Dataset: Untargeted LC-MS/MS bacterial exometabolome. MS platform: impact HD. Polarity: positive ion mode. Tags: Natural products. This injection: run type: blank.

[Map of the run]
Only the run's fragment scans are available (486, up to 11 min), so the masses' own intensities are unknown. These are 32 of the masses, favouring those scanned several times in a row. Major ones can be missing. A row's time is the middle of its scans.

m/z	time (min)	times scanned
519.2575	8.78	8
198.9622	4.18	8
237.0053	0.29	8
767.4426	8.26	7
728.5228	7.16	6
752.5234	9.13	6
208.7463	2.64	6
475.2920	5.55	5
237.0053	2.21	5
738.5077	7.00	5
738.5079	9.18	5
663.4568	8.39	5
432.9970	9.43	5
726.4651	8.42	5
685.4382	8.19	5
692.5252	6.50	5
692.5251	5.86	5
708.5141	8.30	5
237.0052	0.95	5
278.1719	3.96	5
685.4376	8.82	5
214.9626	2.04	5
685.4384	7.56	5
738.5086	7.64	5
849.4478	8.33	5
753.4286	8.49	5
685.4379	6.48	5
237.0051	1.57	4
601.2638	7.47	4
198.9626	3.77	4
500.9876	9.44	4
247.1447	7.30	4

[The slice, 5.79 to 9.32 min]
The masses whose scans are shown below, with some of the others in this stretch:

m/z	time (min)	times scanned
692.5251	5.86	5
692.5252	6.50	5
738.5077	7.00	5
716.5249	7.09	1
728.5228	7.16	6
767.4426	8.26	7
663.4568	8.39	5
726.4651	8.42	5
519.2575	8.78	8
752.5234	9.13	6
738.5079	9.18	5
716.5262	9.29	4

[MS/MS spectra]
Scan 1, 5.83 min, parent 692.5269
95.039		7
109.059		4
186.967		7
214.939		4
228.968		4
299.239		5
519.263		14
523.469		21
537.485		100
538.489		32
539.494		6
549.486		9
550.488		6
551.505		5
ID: The ion is C37H75NO8P+.
Annotated peaks: 299.239 = C21H31O+; 523.469 = C33H63O4+ loss of C4H12NO4P; 537.485 = C34H65O4+ loss of C3H10NO4P; 549.486 = C35H65O4+; 551.505 = C35H67O4+ loss of C2H8NO4P

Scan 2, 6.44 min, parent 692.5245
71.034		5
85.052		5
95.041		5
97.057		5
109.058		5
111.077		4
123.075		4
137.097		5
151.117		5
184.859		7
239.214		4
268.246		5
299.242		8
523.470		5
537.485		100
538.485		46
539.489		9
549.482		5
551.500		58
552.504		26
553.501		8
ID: Level 3: PE 32:0 | C37H74NO8P | [M+H]+.
Annotated peaks: 137.097 = C9H13O+; 523.470 = C33H63O4+ loss of C4H12NO4P; 537.485 = C34H65O4+ loss of C3H10NO4P; 538.485 = C33H64NO4+ loss of C4H11O4P; 551.500 = C35H67O4+ loss of C2H8NO4P

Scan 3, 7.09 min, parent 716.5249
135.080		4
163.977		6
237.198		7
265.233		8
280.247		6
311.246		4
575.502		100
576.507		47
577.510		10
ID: Lipid: PE 34:2 (C39H74NO8P, [M+H]+).
Annotated peaks: 135.080 = C9H11O+; 575.502 = C37H67O4+ loss of C2H8NO4P

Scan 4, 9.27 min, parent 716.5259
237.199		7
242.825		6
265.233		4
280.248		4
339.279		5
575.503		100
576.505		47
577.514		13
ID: [M+H]+ of PE 34:2, C39H74NO8P (rule-based lipid annotation).
Annotated peaks: 575.503 = C37H67O4+ loss of C2H8NO4P

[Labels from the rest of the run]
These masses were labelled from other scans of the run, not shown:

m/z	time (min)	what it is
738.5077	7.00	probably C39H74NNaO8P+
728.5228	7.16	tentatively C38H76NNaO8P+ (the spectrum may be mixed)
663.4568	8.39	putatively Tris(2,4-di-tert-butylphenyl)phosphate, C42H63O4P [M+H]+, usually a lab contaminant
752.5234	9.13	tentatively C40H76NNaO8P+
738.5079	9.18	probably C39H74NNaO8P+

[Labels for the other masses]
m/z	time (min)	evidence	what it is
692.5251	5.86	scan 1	C37H75NO8P+
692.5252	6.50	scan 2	PE 32:0, C37H74NO8P [M+H]+
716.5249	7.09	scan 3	PE 34:2, C39H74NO8P [M+H]+
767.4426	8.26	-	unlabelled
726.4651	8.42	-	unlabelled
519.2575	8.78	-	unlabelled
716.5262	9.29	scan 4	PE 34:2, C39H74NO8P [M+H]+